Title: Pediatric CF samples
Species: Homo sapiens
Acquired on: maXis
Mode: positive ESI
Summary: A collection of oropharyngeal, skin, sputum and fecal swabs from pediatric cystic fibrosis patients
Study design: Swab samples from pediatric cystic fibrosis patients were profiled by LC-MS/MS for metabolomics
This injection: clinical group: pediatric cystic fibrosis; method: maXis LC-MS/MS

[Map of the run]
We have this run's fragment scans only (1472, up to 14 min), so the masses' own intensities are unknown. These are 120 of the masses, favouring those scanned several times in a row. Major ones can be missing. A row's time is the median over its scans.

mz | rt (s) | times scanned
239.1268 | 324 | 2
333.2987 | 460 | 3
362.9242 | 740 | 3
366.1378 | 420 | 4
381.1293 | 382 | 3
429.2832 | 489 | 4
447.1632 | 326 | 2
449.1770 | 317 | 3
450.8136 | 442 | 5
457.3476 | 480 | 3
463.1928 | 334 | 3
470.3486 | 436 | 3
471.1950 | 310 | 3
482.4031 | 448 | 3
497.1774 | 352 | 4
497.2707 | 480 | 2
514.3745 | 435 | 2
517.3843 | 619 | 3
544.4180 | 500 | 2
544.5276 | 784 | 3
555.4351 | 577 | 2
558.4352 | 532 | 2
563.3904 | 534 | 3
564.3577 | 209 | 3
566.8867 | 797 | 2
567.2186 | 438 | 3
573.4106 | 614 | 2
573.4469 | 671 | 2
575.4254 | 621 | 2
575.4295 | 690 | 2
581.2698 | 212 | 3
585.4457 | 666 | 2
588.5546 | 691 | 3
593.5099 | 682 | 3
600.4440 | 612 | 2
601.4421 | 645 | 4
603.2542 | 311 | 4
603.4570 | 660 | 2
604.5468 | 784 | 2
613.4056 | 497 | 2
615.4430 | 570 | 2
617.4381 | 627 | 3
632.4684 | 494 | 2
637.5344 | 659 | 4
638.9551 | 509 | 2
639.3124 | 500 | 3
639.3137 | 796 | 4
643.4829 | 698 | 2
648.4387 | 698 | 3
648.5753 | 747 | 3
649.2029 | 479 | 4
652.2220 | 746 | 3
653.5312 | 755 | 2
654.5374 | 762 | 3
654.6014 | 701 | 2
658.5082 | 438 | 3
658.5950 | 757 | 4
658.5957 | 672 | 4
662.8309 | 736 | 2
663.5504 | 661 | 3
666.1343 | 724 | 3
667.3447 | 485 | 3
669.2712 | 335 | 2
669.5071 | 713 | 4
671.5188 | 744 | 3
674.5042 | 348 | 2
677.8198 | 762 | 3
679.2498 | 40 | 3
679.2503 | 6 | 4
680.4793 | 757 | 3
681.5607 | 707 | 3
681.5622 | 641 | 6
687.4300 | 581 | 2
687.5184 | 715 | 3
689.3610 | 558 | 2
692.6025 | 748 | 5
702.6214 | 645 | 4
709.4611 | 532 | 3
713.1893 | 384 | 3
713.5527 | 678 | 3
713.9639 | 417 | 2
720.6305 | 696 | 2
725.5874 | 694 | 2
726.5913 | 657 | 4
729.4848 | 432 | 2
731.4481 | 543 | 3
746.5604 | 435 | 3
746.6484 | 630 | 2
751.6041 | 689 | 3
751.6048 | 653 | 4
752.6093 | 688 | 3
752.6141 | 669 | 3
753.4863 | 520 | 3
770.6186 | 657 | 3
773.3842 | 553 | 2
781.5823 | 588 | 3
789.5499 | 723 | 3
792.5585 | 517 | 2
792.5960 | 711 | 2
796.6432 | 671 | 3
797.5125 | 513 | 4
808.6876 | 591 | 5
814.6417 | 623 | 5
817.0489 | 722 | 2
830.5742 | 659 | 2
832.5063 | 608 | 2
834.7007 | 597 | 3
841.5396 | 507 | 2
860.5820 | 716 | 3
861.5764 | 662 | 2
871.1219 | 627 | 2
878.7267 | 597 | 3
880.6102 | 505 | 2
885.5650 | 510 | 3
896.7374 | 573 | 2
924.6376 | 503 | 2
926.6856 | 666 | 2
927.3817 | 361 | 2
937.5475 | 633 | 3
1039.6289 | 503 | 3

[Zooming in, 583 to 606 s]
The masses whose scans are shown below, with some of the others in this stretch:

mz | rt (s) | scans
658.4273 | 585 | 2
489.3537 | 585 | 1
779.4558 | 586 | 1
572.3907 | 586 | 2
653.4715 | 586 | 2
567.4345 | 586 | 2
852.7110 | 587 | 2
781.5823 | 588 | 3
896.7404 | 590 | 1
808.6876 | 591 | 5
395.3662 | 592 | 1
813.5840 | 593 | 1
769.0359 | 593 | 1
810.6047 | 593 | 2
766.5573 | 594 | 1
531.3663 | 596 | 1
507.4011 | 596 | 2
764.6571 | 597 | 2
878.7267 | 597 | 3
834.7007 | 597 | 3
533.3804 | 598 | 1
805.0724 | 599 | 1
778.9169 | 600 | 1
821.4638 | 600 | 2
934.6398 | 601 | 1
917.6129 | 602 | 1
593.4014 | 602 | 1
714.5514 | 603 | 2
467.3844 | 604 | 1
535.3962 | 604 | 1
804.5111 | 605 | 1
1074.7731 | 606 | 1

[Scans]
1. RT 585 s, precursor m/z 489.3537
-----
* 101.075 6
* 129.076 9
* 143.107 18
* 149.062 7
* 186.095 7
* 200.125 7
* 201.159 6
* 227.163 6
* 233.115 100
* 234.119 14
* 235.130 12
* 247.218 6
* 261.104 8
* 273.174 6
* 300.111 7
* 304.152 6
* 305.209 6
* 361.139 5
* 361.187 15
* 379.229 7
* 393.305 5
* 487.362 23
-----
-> C28H50NaO5+; most likely C28H50O5 as [M+Na]+. No structure assigned. A better scan would help confirm this.
Assigned peaks:
235.130 C12H20NaO3+
233.115 C12H18NaO3+
227.163 C13H23O3+

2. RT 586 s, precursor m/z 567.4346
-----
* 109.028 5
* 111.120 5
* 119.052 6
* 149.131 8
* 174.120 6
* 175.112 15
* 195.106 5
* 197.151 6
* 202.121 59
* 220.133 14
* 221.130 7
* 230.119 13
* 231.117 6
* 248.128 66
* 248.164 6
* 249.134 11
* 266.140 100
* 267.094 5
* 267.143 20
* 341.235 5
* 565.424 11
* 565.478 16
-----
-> Small ions: 149.131 C11H17+, 109.028 C6H5O2+.

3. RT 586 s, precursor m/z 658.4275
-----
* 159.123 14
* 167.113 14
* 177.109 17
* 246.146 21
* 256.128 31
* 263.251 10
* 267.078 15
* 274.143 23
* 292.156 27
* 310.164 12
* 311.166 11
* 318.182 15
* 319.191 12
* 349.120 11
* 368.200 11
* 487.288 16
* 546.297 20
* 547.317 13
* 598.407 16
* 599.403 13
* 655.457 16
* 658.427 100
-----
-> Losses from the precursor: C2H4O2 to 598.407.

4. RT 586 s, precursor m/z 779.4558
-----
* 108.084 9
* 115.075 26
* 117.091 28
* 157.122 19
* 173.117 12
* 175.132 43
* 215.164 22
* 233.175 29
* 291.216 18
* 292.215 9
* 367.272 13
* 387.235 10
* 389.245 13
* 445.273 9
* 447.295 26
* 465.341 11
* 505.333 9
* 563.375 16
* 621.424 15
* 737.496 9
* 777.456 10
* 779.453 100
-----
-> Small ions: 173.117 C9H17O3+, 157.122 C9H17O2+, 117.091 C6H13O2+, 115.075 C6H11O2+.

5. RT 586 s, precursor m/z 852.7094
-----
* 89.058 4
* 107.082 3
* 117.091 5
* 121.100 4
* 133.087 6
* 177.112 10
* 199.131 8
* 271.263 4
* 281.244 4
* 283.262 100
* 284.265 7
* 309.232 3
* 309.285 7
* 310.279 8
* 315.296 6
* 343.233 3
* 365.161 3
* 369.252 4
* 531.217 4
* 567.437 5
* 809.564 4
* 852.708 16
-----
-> Ion formula probably C54H94NO6+.
Assigned peaks:
852.708 C54H94NO6+ (precursor)
567.437 C37H59O4+
283.262 C18H35O2+
271.263 C17H35O2+
117.091 C6H13O2+

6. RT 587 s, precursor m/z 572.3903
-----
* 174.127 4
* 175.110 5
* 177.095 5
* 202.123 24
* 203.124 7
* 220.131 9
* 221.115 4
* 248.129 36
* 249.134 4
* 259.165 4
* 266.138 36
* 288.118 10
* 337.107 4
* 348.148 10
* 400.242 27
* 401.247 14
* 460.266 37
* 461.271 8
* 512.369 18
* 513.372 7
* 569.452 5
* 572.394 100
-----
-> Losses from the precursor: C2H4O2 to 512.369. Small ions: 174.127 C12H16N+.

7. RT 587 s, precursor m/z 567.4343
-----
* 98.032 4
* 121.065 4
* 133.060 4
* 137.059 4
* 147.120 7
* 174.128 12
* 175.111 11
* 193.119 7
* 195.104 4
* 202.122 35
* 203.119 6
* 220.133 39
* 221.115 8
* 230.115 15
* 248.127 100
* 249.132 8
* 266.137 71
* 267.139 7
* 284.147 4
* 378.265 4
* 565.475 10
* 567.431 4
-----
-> Ion formula probably C32H59N2O6+.
Assigned peaks:
567.431 C32H59N2O6+ (precursor)
266.137 C14H20NO4+
248.127 C14H18NO3+
220.133 C13H18NO2+
202.122 C13H16NO+
175.111 C12H15O+
174.128 C12H16N+
121.065 C8H9O+

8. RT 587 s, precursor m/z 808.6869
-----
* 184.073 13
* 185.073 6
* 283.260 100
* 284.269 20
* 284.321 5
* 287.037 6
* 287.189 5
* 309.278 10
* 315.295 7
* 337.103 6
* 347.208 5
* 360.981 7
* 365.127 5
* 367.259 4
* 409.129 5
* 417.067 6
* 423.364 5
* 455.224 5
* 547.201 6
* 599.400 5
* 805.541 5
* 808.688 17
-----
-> Ion formula probably C45H94NO10+. A better scan would help confirm this.

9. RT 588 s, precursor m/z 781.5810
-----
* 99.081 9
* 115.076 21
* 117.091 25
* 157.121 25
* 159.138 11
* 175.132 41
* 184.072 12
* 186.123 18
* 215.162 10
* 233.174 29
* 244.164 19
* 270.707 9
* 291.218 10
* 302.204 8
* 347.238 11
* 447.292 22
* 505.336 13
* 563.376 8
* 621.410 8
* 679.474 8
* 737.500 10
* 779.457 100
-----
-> Small ions: 117.091 C6H13O2+, 115.076 C6H11O2+.

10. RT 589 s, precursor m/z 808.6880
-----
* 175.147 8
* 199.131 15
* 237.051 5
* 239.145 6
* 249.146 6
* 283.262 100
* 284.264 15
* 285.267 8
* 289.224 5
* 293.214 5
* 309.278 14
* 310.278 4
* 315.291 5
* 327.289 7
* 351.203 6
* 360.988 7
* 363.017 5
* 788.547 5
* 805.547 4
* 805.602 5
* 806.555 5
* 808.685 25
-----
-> [M+NH4]+ of C45H90O10; a weak lead is CCCCCCCCCCCCCCCC(=O)OCCOCCOCCOCCOCCOCCOCCOCCOCCCCCCCCCCCCC or something close to it. A better scan would help confirm this.
Assigned peaks:
808.685 C45H94NO10+ (precursor)
327.289 C20H39O3+
309.278 C20H37O2+
283.262 C18H35O2+
175.147 C13H19+

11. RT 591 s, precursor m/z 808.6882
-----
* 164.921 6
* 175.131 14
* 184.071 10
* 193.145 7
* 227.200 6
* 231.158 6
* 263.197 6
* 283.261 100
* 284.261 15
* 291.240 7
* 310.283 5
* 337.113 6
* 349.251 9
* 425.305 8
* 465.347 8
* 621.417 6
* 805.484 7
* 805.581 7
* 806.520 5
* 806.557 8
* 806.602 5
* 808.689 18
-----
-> [M+NH4]+ of C45H90O10; a weak lead is CCCCCCCCCCCCCCCC(=O)OCCOCCOCCOCCOCCOCCOCCOCCOCCCCCCCCCCCCC or something close to it. A better scan would help confirm this.
Assigned peaks:
808.689 C45H94NO10+ (precursor)
425.305 C28H41O3+
349.251 C25H33O+
283.261 C18H35O2+
231.158 C12H23O4+
227.200 C14H27O2+

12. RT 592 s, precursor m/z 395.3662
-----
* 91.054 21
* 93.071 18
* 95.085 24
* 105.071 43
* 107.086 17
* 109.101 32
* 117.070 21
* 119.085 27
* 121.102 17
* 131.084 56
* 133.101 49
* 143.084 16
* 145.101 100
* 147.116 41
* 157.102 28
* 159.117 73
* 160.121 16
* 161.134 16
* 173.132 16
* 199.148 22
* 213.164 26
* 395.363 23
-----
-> Ion formula probably C29H47+. Likely class: Steroids and steroid derivatives.
Assigned peaks:
395.363 C29H47+ (precursor)
199.148 C15H19+
173.132 C13H17+
159.117 C12H15+
147.116 C11H15+
145.101 C11H13+
143.084 C11H11+
133.101 C10H13+
131.084 C10H11+
121.102 C9H13+
119.085 C9H11+
117.070 C9H9+
109.101 C8H13+
107.086 C8H11+
95.085 C7H11+
91.054 C7H7+
Chance of each structure:
Ikshusterol, CCC(CCC(C)C1CCC2C3C(O)C=C4CC(O)CCC4(C)C3CCC12C)C(C)C as [M+H-2H2O]+ (0.19)
Stigmast-4-ene-3,6-diol, CCC(CCC(C)C1CCC2C3CC(O)C4=CC(O)CCC4(C)C3CCC12C)C(C)C as [M+H-2H2O]+ (0.04)
CCC(CCC(C)C1CCC2C3C=CC4=CC=CCC4(C)C3CCC12C)C(C)C as [M+H]+ (0.04)
none of these (0.73)

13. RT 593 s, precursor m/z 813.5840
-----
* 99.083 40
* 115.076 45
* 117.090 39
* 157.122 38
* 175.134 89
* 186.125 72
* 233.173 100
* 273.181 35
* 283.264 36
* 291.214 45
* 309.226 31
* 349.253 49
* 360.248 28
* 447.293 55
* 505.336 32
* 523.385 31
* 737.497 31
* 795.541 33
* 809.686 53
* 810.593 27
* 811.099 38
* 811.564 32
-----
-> Small ions: 157.122 C9H17O2+, 115.076 C6H11O2+.

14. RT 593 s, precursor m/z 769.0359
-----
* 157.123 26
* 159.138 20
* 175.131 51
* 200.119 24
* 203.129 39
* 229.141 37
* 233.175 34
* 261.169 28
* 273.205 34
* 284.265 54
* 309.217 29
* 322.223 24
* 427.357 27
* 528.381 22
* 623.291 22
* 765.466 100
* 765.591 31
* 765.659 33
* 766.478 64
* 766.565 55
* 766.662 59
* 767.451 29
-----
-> Small ions: 159.138 C9H19O2+.

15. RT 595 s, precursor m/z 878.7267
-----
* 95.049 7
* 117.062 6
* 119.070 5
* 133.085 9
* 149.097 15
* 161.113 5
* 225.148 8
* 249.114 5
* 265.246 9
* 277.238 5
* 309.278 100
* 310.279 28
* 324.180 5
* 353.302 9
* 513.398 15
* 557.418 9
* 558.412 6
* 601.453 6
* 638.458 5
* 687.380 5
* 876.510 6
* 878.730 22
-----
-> Small ions: 119.070 C5H11O3+, 95.049 C6H7O+.

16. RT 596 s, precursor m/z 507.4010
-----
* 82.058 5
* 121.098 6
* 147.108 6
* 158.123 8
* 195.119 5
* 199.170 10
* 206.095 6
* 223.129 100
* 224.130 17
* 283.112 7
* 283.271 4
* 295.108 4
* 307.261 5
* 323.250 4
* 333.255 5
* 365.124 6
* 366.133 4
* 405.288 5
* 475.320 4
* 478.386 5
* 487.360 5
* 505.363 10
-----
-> C29H56NaO5+; most likely C29H56O5 as [M+Na]+. No structure assigned. A better scan would help confirm this.
Assigned peaks:
223.129 C11H20NaO3+

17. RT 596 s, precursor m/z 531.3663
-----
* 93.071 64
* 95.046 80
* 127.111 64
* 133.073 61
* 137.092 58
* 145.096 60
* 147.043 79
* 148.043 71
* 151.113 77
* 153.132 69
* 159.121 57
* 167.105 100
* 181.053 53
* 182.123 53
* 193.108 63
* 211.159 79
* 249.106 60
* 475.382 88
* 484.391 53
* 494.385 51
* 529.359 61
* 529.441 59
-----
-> Ion formula probably C30H52NaO6+. A better scan would help confirm this. Some main peaks are unassigned, so the spectrum may be mixed.

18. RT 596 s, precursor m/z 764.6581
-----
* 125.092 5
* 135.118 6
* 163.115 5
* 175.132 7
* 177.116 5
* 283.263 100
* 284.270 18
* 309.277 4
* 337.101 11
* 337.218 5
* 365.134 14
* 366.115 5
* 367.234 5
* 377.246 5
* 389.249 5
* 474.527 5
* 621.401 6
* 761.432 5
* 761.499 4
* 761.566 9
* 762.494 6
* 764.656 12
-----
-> Ion formula probably C43H90NO9+. A better scan would help confirm this.
Assigned peaks:
764.656 C43H90NO9+ (precursor)
309.277 C20H37O2+
283.263 C18H35O2+
175.132 C9H19O3+
Chance of each structure for C43H86O9 [M+NH4]+:
CCCCCCCCCCCCCCCC(=O)OCCOCCOCCOCCOCCOCCOCCOCCCCCCCCCCCCC (0.34)
none of these (0.66)

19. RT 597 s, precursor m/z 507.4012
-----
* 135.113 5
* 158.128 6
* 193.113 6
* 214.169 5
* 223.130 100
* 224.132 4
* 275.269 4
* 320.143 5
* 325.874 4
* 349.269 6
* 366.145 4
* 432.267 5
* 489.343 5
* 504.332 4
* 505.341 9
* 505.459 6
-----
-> C29H56NaO5+; most likely C29H56O5 as [M+Na]+. No structure assigned.
Assigned peaks:
349.269 C20H38NaO3+
223.130 C11H20NaO3+

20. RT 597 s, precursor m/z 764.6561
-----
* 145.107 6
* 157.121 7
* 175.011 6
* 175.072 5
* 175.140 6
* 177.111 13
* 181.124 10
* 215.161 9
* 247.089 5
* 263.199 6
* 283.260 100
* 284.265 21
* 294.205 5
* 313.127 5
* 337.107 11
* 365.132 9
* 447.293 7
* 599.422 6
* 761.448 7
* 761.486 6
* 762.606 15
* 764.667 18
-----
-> Ion formula probably C43H90NO9+. A better scan would help confirm this. Some main peaks are unassigned, so the spectrum may be mixed.

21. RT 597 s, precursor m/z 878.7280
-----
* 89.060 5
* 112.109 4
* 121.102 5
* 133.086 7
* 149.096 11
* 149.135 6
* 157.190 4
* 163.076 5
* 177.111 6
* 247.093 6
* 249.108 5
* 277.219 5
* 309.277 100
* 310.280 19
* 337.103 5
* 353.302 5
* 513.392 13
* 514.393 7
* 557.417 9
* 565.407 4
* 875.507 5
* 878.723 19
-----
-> Small ions: 149.096 C10H13O+, 133.086 C6H13O3+.

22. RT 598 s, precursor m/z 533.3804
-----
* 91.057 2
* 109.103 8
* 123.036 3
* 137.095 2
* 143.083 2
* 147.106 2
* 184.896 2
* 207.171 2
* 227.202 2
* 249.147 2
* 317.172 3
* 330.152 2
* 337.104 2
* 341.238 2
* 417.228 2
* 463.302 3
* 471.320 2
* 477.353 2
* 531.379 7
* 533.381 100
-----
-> Ion formula probably C30H54NaO6+. Another ion of the same compound would help confirm this.

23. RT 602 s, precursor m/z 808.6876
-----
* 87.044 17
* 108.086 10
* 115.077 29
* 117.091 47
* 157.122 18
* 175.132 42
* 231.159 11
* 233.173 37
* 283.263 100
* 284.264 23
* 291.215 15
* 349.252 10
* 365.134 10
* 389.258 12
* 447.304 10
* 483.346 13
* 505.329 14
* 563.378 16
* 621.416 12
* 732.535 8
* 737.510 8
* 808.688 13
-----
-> [M+NH4]+ of C45H90O10; a weak lead is CCCCCCCCCCCCCCCC(=O)OCCOCCOCCOCCOCCOCCOCCOCCOCCCCCCCCCCCCC or something close to it. A better scan would help confirm this.
Assigned peaks:
808.688 C45H94NO10+ (precursor)
349.252 C25H33O+
291.215 C15H31O5+
283.263 C18H35O2+
233.173 C12H25O4+
231.159 C12H23O4+
175.132 C9H19O3+
157.122 C9H17O2+
117.091 C6H13O2+
87.044 C4H7O2+

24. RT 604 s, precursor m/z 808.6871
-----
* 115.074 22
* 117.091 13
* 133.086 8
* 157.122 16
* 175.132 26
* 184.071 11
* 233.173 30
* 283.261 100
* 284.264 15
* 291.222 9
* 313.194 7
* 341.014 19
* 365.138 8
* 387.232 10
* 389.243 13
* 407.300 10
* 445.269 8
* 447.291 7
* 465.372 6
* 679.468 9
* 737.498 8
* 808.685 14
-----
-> [M+NH4]+ of C45H90O10; a weak lead is CCCCCCCCCCCCCCCC(=O)OCCOCCOCCOCCOCCOCCOCCOCCOCCCCCCCCCCCCC or something close to it. A better scan would help confirm this.
Assigned peaks:
808.685 C45H94NO10+ (precursor)
407.300 C21H43O7+
283.261 C18H35O2+
233.173 C12H25O4+
175.132 C9H19O3+
157.122 C9H17O2+
117.091 C6H13O2+
115.074 C6H11O2+

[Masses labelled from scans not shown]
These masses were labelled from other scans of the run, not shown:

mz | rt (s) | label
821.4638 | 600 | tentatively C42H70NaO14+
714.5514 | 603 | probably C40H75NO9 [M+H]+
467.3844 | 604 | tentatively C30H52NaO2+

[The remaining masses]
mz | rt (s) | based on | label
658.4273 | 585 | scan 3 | unlabelled
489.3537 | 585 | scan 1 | probably C28H50O5 [M+Na]+
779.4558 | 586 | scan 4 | unlabelled
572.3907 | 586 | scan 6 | unlabelled
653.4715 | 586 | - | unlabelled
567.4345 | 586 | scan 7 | tentatively C32H59N2O6+
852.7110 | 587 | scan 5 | tentatively C54H94NO6+
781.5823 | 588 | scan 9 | unlabelled
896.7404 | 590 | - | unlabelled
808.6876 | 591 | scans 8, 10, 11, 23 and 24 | tentatively CCCCCCCCCCCCCCCC(=O)OCCOCCOCCOCCOCCOCCOCCOCCOCCCCCCCCCCCCC or an isomer, C45H90O10 [M+NH4]+, usually a lab contaminant
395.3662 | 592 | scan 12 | tentatively C29H47+
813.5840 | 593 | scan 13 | unlabelled
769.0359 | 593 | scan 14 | unlabelled
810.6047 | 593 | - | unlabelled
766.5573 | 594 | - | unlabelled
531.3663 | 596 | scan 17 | tentatively C30H52NaO6+ (the spectrum may be mixed)
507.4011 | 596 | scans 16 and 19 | probably C29H56O5 [M+Na]+
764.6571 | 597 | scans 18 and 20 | tentatively C43H90NO9+
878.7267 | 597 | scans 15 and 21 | unlabelled
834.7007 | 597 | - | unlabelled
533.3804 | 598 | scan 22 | tentatively C30H54NaO6+
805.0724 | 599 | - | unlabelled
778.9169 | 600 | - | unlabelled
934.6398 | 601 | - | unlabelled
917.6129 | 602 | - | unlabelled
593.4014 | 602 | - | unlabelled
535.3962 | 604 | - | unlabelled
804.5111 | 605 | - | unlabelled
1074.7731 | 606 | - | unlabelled